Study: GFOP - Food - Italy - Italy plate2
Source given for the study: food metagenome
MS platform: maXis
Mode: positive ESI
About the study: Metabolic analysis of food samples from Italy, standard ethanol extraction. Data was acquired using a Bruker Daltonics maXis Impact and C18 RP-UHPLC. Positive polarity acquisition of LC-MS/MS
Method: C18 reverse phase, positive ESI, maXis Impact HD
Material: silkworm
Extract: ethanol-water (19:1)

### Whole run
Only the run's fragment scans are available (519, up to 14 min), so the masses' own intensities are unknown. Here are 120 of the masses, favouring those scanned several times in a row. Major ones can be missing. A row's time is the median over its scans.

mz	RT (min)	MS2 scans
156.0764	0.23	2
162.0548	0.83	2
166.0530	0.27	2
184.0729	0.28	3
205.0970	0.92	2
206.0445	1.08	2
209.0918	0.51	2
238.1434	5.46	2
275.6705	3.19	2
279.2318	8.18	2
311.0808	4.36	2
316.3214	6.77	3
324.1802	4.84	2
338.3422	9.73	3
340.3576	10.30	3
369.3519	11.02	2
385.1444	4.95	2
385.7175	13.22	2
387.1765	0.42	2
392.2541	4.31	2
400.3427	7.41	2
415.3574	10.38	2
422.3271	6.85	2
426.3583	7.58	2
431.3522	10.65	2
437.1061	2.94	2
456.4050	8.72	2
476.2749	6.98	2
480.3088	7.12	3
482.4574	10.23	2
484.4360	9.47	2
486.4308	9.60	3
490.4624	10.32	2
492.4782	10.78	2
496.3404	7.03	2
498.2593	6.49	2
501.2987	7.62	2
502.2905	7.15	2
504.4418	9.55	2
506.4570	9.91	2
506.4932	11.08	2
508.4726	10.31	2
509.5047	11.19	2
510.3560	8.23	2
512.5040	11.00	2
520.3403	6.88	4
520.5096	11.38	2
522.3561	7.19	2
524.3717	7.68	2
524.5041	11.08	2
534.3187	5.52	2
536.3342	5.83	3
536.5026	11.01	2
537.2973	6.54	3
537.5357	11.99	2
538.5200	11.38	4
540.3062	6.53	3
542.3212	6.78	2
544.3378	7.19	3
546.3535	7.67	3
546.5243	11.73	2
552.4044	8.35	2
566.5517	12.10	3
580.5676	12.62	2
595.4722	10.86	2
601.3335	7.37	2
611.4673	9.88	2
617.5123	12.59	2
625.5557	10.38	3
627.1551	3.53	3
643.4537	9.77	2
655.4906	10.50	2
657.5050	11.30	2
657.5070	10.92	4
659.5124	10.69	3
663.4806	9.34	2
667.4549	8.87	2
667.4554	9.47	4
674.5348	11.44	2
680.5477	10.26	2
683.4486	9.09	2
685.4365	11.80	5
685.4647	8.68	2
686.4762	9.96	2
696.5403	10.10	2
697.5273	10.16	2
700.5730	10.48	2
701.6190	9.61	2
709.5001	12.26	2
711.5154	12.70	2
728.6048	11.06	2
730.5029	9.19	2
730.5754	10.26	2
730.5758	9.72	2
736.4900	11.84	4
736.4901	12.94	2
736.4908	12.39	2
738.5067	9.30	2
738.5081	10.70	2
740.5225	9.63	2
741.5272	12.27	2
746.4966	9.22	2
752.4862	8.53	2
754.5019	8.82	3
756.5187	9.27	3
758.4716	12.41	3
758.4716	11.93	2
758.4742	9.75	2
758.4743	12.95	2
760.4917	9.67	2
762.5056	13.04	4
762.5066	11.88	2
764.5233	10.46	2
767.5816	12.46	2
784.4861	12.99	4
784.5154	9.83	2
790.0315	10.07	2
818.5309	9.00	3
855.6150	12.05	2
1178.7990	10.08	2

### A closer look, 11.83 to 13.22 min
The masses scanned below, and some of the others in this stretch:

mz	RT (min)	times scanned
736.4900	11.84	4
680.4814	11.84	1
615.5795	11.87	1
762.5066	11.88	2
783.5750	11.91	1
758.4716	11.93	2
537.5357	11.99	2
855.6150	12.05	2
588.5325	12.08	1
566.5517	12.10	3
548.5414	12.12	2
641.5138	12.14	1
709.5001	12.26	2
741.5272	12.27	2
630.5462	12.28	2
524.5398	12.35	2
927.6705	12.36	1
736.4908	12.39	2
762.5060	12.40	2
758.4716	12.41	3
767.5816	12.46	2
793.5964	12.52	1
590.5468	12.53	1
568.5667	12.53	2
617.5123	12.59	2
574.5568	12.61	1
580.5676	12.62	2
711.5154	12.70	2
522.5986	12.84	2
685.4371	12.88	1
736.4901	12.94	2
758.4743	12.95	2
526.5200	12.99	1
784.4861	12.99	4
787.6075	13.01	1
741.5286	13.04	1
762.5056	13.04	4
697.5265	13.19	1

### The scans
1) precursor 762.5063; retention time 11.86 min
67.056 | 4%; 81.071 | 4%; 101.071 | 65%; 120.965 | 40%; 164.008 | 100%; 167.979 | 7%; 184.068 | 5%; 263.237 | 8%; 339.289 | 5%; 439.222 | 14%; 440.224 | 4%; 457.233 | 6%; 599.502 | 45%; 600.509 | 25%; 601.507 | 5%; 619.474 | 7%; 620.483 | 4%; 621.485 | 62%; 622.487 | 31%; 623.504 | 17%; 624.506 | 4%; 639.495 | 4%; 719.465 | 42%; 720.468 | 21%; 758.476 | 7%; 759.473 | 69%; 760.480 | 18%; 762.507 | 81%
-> The ion is C41H74NNaO8P+. Likely class: Glycerophospholipids.
Annotated peaks: 762.507 C41H74NNaO8P+ precursor | 719.465 C39H69NaO8P+ | 439.222 C21H37NaO6P+ | 339.289 C21H39O3+ | 263.237 C18H31O+ | 164.008 C2H8NNaO4P+

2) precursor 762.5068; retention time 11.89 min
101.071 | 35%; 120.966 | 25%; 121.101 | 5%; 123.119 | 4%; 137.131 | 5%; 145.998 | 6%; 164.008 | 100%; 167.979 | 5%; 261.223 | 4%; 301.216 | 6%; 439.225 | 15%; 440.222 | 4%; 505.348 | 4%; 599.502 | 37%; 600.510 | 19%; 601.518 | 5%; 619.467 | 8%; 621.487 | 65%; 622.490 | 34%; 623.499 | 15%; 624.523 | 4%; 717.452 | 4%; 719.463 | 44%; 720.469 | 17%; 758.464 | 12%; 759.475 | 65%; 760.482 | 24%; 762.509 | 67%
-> C41H74NNaO8P+; most likely C41H74NO8P as [M+Na]+. No structure assigned. Likely class: Glycerophospholipids.
Annotated peaks: 762.509 C41H74NNaO8P+ precursor | 720.469 C39H70NaO8P+• | 719.463 C39H69NaO8P+ | 622.490 C35H70NNaO4P+ | 439.225 C23H36O6P+ | 301.216 C20H29O2+ | 164.008 C2H8NNaO4P+ | 145.998 C2H6NNaO3P+ | 121.101 C9H13+

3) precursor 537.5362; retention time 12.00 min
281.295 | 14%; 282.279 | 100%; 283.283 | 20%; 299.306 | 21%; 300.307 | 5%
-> [M+H]+ of C34H68N2O2; a weak lead is N-[2-(hexadecanoylamino)ethyl]hexadecanamide, CCCCCCCCCCCCCCCC(=O)NCCNC(=O)CCCCCCCCCCCCCCC or something close to it. Likely class: Fatty Acyls.
Annotated peaks: 299.306 C18H39N2O+ | 282.279 C18H36NO+ | 281.295 C18H37N2+

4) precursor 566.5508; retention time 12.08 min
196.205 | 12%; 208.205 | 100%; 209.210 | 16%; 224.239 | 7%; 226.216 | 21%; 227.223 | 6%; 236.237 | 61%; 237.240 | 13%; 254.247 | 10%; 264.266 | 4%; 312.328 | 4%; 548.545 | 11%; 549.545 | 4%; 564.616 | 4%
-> C36H72NO3+; most likely C36H71NO3 as [M+H]+. No structure assigned. Likely class: Sphingolipids.
Annotated peaks: 254.247 C16H32NO+ | 236.237 C16H30N+ | 226.216 C14H28NO+ | 208.205 C14H26N+ | 196.205 C13H26N+

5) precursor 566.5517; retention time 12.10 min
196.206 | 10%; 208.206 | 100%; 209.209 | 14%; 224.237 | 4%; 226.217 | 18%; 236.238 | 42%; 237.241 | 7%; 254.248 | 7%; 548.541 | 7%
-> C36H72NO3+; most likely C36H71NO3 as [M+H]+. No structure assigned. Likely class: Sphingolipids.
Annotated peaks: 548.541 C36H70NO2+ | 254.248 C16H32NO+ | 236.238 C16H30N+ | 226.217 C14H28NO+ | 224.237 C15H30N+ | 208.206 C14H26N+ | 196.206 C13H26N+

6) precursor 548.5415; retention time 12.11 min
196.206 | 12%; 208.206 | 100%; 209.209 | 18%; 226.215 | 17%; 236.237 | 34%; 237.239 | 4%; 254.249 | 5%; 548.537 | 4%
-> Comes out with scan 4, and the two masses fit one molecule, C36H71NO3, as [M+H]+ there and [M+H-H2O]+ here. That would make the ion C36H70NO2+.
Annotated peaks: 548.537 C36H70NO2+ precursor | 254.249 C16H32NO+ | 236.237 C16H30N+ | 226.215 C14H28NO+ | 208.206 C14H26N+ | 196.206 C13H26N+

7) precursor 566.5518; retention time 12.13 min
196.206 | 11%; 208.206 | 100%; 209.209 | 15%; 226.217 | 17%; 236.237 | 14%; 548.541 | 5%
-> Tentatively the lipid Cer 36:1;O2 (C36H71NO3, [M+H]+).
Annotated peaks: 548.541 C36H70NO2+ | 236.237 C16H30N+ | 226.217 C14H28NO+ | 208.206 C14H26N+ | 196.206 C13H26N+

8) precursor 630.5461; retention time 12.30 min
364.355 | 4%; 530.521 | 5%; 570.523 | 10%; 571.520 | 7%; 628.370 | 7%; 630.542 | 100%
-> Reads as inorganic or metal-containing ion.

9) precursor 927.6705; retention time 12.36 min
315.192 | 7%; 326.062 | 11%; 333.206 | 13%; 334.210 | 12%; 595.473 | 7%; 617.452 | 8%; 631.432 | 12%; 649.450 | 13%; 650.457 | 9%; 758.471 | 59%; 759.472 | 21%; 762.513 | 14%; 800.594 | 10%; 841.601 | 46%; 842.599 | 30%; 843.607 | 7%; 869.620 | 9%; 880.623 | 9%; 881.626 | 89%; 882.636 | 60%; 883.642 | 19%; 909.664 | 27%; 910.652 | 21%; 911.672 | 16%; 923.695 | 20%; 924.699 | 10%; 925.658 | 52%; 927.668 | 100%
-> Losses from the precursor: C2H6O to 881.626.

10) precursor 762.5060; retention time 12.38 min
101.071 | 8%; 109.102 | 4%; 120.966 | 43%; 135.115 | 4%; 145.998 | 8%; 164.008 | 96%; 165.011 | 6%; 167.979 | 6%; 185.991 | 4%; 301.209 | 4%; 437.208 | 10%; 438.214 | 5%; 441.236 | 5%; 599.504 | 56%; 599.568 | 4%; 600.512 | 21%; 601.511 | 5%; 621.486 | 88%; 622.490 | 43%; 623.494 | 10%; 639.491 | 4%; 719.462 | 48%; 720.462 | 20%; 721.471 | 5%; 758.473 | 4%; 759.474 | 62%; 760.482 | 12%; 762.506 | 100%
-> C41H74NNaO8P+; most likely C41H74NO8P as [M+Na]+. No structure assigned. Likely class: Glycerophospholipids.
Annotated peaks: 762.506 C41H74NNaO8P+ precursor | 719.462 C39H69NaO8P+ | 164.008 C2H8NNaO4P+ | 145.998 C2H6NNaO3P+

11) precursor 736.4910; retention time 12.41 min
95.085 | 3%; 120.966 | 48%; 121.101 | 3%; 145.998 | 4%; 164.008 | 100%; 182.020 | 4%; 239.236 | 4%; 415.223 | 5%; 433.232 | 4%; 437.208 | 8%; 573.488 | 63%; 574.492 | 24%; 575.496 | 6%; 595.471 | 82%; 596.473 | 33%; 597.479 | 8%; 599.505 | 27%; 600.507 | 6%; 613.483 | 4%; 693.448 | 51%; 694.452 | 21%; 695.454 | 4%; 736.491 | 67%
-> C39H72NNaO8P+; most likely C39H72NO8P as [M+Na]+. No structure assigned. Likely class: Glycerophospholipids.
Annotated peaks: 736.491 C39H72NNaO8P+ precursor | 693.448 C37H67NaO8P+ | 437.208 C21H35NaO6P+ | 433.232 C19H39NaO7P+ | 239.236 C16H31O+ | 164.008 C2H8NNaO4P+ | 145.998 C2H6NNaO3P+

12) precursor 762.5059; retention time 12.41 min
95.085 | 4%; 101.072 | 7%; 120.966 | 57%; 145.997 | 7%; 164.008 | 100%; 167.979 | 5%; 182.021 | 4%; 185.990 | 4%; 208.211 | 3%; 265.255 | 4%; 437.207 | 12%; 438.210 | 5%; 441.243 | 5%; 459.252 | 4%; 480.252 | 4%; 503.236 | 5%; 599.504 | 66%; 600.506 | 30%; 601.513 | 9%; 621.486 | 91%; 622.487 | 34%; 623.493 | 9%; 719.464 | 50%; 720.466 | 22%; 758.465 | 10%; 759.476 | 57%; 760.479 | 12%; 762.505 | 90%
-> C41H74NNaO8P+; most likely C41H74NO8P as [M+Na]+. No structure assigned. Likely class: Glycerophospholipids.
Annotated peaks: 762.505 C41H74NNaO8P+ precursor | 719.464 C39H69NaO8P+ | 599.504 C39H67O4+ | 459.252 C23H40O7P+ | 164.008 C2H8NNaO4P+ | 145.997 C2H6NNaO3P+

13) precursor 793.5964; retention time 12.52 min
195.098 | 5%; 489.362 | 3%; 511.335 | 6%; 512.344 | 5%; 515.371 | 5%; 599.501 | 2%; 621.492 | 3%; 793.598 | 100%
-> Best ion formula, uncertain: C48H82NaO7+. This scan alone may not settle the call.

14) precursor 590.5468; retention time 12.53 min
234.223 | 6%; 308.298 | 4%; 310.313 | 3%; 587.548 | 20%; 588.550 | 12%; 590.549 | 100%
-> The ion is C36H73NNaO3+. This ion alone may not settle the call.

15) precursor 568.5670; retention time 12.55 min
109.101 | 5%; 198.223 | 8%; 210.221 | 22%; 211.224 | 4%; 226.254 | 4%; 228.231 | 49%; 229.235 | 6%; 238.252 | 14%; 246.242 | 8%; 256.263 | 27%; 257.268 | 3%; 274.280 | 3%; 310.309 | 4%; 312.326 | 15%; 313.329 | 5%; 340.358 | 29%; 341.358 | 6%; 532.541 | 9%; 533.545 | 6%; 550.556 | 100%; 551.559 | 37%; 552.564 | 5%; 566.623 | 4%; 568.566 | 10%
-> Tentatively the lipid Cer 36:0;O2 (C36H73NO3, [M+H]+).
Annotated peaks: 568.566 C36H74NO3+ precursor | 550.556 C36H72NO2+ | 340.358 C22H46NO+ | 312.326 C20H42NO+ | 256.263 C16H34NO+ | 246.242 C14H32NO2+ | 228.231 C14H30NO+ | 210.221 C14H28N+ | 109.101 C8H13+

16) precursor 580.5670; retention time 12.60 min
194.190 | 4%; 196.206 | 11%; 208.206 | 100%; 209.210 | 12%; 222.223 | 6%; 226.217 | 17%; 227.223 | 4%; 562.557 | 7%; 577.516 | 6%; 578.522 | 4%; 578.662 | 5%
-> Likely the lipid Cer 37:1;O2 (C37H73NO3, [M+H]+).
Annotated peaks: 562.557 C37H72NO2+ | 226.217 C14H28NO+ | 222.223 C15H28N+ | 208.206 C14H26N+ | 196.206 C13H26N+

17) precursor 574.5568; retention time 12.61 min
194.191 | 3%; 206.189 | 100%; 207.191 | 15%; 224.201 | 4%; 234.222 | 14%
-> Best ion formula, uncertain: C38H72NO2+.
Annotated peaks: 234.222 C16H28N+ | 206.189 C14H24N+

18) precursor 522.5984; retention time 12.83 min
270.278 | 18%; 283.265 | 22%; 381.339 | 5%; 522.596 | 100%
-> Best ion formula, uncertain: C36H76N+. This scan alone may not settle the call.

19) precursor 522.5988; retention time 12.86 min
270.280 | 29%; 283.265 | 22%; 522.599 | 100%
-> Best ion formula, uncertain: C36H76N+. This scan alone may not settle the call.

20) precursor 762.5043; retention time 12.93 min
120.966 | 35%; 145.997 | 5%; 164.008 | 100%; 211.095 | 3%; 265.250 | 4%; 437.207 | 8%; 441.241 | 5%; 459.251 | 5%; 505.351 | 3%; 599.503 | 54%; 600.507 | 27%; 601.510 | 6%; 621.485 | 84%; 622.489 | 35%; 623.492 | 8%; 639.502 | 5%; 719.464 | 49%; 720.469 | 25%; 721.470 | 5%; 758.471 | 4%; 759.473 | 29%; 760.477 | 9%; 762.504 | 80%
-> C41H74NNaO8P+; most likely C41H74NO8P as [M+Na]+. No structure assigned. Likely class: Glycerophospholipids.
Annotated peaks: 762.504 C41H74NNaO8P+ precursor | 720.469 C39H70NaO8P+• | 719.464 C39H69NaO8P+ | 459.251 C23H40O7P+ | 441.241 C23H38O6P+ | 265.250 C16H34NaO+ | 164.008 C2H8NNaO4P+ | 145.997 C2H6NNaO3P+

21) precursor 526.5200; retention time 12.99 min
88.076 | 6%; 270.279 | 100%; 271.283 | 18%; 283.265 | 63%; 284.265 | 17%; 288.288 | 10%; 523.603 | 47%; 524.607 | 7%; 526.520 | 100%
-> Best ion formula, uncertain: C33H68NO3+. The call may need more than this one scan.

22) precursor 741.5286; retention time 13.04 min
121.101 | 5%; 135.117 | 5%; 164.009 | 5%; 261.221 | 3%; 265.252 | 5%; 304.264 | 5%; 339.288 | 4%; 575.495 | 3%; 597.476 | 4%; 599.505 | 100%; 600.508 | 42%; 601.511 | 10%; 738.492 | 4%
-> By mass alone: 135.117 C10H15+, 121.101 C9H13+.

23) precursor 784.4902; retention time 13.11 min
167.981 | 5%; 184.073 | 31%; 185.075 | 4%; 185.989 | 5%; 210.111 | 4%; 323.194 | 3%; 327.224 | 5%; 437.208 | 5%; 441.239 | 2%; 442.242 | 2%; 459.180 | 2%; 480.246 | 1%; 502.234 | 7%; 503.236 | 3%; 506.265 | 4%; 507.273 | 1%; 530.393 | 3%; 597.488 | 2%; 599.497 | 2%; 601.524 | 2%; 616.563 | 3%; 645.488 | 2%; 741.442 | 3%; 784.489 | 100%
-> Appears at about the same time as scan 20, and the two masses fit one molecule, C41H74NO8P, as [M+Na]+ there and [M+2Na-H]+ here. Going by this scan only: Formula only (level 4): ion C45H71NO8P+; adduct uncertain.
Annotated peaks: 784.489 C45H71NO8P+ precursor | 645.488 C43H65O4+ | 597.488 C39H65O4+ | 506.265 C27H41NO6P+ | 502.234 C27H37NO6P+ | 441.239 C23H38O6P+ | 437.208 C23H34O6P+ | 184.073 C5H15NO4P+

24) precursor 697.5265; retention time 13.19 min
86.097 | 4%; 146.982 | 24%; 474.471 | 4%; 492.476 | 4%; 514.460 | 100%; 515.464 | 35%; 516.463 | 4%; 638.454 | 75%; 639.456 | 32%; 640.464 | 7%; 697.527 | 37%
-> C37H75N2NaO6P+; most likely C37H75N2O6P as [M+Na]+. No structure assigned. Likely class: Sphingolipids.
Annotated peaks: 697.527 C37H75N2NaO6P+ precursor | 638.454 C34H66NNaO6P+ | 146.982 C2H5NaO4P+

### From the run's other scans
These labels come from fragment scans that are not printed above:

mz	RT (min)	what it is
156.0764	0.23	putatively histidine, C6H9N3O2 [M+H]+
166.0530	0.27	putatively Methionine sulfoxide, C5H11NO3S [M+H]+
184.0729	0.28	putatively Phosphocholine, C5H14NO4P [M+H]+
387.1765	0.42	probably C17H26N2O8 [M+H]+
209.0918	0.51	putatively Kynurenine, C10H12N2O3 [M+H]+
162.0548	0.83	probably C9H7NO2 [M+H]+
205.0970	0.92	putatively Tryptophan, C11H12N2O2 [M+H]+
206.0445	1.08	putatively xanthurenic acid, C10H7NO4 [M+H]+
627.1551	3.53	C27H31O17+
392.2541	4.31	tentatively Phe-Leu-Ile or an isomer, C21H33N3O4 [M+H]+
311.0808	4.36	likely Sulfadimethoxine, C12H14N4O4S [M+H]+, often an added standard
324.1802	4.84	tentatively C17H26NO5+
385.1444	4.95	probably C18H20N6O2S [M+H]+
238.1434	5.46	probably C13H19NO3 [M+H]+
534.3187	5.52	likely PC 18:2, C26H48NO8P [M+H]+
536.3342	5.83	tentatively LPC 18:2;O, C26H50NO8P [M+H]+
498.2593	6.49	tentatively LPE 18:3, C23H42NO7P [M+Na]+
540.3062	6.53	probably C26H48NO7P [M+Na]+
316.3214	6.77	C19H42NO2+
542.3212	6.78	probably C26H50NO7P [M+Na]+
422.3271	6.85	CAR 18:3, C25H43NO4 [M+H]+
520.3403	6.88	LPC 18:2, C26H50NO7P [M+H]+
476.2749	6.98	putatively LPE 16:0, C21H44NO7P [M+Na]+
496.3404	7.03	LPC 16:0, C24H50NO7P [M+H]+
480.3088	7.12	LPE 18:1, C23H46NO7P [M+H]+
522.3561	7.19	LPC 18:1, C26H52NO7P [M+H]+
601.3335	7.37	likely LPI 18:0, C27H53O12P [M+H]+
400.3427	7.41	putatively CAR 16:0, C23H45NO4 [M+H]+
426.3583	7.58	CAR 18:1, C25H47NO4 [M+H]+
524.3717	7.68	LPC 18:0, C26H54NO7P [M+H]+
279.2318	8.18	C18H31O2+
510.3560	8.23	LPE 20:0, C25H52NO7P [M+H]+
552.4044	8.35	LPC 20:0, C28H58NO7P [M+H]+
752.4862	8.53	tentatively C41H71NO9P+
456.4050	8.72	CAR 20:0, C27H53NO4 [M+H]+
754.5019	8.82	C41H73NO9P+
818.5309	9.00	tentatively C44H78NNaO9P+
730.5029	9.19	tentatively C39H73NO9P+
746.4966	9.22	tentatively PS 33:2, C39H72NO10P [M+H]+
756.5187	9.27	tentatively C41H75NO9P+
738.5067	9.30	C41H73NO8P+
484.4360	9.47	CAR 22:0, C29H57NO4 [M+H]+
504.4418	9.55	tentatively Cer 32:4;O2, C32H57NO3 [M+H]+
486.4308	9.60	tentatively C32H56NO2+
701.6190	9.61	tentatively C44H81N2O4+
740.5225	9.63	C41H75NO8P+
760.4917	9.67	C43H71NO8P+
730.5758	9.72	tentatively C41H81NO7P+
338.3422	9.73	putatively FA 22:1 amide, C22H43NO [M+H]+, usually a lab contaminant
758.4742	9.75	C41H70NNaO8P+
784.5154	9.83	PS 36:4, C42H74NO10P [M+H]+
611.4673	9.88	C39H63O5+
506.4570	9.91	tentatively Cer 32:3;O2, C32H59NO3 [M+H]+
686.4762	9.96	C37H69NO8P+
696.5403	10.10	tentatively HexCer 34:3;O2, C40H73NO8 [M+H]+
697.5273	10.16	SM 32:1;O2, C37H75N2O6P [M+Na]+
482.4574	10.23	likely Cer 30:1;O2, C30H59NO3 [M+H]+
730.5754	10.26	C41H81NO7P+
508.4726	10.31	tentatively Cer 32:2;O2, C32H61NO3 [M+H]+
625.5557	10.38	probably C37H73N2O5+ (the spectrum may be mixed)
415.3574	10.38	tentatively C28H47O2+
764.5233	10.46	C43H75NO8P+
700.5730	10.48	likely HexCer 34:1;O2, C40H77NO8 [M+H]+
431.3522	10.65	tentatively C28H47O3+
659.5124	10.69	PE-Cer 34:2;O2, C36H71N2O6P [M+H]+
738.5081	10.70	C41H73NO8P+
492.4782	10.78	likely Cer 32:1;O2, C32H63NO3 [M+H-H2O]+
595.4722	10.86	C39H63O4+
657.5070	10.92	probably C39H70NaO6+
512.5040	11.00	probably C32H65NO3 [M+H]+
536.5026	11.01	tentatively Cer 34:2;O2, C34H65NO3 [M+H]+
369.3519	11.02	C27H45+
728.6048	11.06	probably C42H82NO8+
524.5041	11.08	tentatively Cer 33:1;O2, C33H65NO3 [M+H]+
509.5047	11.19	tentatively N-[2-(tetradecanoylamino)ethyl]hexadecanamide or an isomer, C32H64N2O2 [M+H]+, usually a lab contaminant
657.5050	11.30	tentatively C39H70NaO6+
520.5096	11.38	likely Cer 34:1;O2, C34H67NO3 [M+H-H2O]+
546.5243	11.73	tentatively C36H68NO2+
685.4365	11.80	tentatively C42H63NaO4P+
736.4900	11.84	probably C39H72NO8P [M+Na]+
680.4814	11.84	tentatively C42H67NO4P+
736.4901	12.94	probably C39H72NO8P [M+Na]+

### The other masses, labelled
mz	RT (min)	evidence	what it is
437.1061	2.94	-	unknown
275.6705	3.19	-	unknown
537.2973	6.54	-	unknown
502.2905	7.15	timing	probably [M+Na]+ of the molecule that gives 480.3088 (LPE 18:1)
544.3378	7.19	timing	probably [M+Na]+ of the molecule that gives 522.3561 (LPC 18:1)
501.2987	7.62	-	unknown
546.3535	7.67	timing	probably [M+Na]+ of the molecule that gives 524.3717 (LPC 18:0)
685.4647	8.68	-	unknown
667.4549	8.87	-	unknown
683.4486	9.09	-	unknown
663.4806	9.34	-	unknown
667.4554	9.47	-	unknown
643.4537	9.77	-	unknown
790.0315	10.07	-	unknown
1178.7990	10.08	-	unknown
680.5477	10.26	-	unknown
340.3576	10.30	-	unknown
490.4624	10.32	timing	probably [M+H-H2O]+ of the molecule that gives 508.4726 (tentatively Cer 32:2;O2)
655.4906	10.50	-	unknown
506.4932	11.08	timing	probably [M+H-H2O]+ of the molecule that gives 524.5041 (tentatively Cer 33:1;O2)
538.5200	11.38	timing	probably [M+H]+ of the molecule that gives 520.5096 (likely Cer 34:1;O2)
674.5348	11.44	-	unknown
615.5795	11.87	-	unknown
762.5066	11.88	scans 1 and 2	probably C41H74NO8P [M+Na]+
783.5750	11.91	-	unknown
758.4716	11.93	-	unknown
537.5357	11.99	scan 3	tentatively N-[2-(hexadecanoylamino)ethyl]hexadecanamide or an isomer, C34H68N2O2 [M+H]+, usually a lab contaminant
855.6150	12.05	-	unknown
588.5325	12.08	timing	probably [M+Na]+ of the molecule that gives 566.5517 (tentatively Cer 36:1;O2)
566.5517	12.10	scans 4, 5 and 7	tentatively Cer 36:1;O2, C36H71NO3 [M+H]+
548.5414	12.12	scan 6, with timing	probably [M+H-H2O]+ of the molecule that gives 566.5517 (tentatively Cer 36:1;O2)
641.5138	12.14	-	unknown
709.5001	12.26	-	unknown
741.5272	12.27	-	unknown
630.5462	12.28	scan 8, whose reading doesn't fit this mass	unknown
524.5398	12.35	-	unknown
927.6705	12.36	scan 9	unknown
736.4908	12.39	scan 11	probably C39H72NO8P [M+Na]+
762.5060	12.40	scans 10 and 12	probably C41H74NO8P [M+Na]+
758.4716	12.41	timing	probably [M+2Na-H]+ of the molecule that gives 736.4908 (C39H72NO8P)
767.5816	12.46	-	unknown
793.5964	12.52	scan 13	tentatively C48H82NaO7+
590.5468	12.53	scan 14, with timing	probably [M+Na]+ of the molecule that gives 568.5667 (tentatively Cer 36:0;O2)
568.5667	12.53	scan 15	tentatively Cer 36:0;O2, C36H73NO3 [M+H]+
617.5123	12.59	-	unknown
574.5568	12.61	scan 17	tentatively C38H72NO2+
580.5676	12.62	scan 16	likely Cer 37:1;O2, C37H73NO3 [M+H]+
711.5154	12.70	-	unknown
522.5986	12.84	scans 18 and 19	tentatively C36H76N+
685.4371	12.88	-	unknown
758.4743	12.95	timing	probably [M+2Na-H]+ of the molecule that gives 736.4901 (C39H72NO8P)
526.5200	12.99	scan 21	tentatively C33H68NO3+
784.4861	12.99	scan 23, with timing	C45H71NO8P+, though it may just be [M+2Na-H]+ of the molecule that gives 762.5056 (C41H74NO8P)
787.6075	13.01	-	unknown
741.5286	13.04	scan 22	unknown
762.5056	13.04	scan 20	probably C41H74NO8P [M+Na]+
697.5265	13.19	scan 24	probably C37H75N2O6P [M+Na]+
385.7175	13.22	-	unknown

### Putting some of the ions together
- At 7.12 min, 2 masses probably come from one molecule, LPE 18:1 (C23H46NO7P): 480.3088 [M+H]+ and 502.2905 [M+Na]+.
- At 7.19 min, 2 masses probably come from one molecule, LPC 18:1 (C26H52NO7P): 522.3561 [M+H]+ and 544.3378 [M+Na]+.
- At 7.68 min, 2 masses probably come from one molecule, LPC 18:0 (C26H54NO7P): 524.3717 [M+H]+ and 546.3535 [M+Na]+.
- At 10.31 min, 2 masses probably come from one molecule, tentatively Cer 32:2;O2 (C32H61NO3): 508.4726 [M+H]+ and 490.4624 [M+H-H2O]+.
- At 11.08 min, 2 masses probably come from one molecule, tentatively Cer 33:1;O2 (C33H65NO3): 524.5041 [M+H]+ and 506.4932 [M+H-H2O]+.
- At 11.38 min, 2 masses probably come from one molecule, likely Cer 34:1;O2 (C34H67NO3): 520.5096 [M+H-H2O]+ and 538.5200 [M+H]+.
- At 12.10 min, 3 masses probably come from one molecule, tentatively Cer 36:1;O2 (C36H71NO3): 566.5517 [M+H]+, 588.5325 [M+Na]+ and 548.5414 [M+H-H2O]+.
- At 12.39 min, 2 masses probably come from one molecule, C39H72NO8P: 736.4908 [M+Na]+ and 758.4716 [M+2Na-H]+.
- At 12.53 min, 2 masses probably come from one molecule, tentatively Cer 36:0;O2 (C36H73NO3): 568.5667 [M+H]+ and 590.5468 [M+Na]+.
- At 12.94 min, 2 masses probably come from one molecule, C39H72NO8P: 736.4901 [M+Na]+ and 758.4743 [M+2Na-H]+.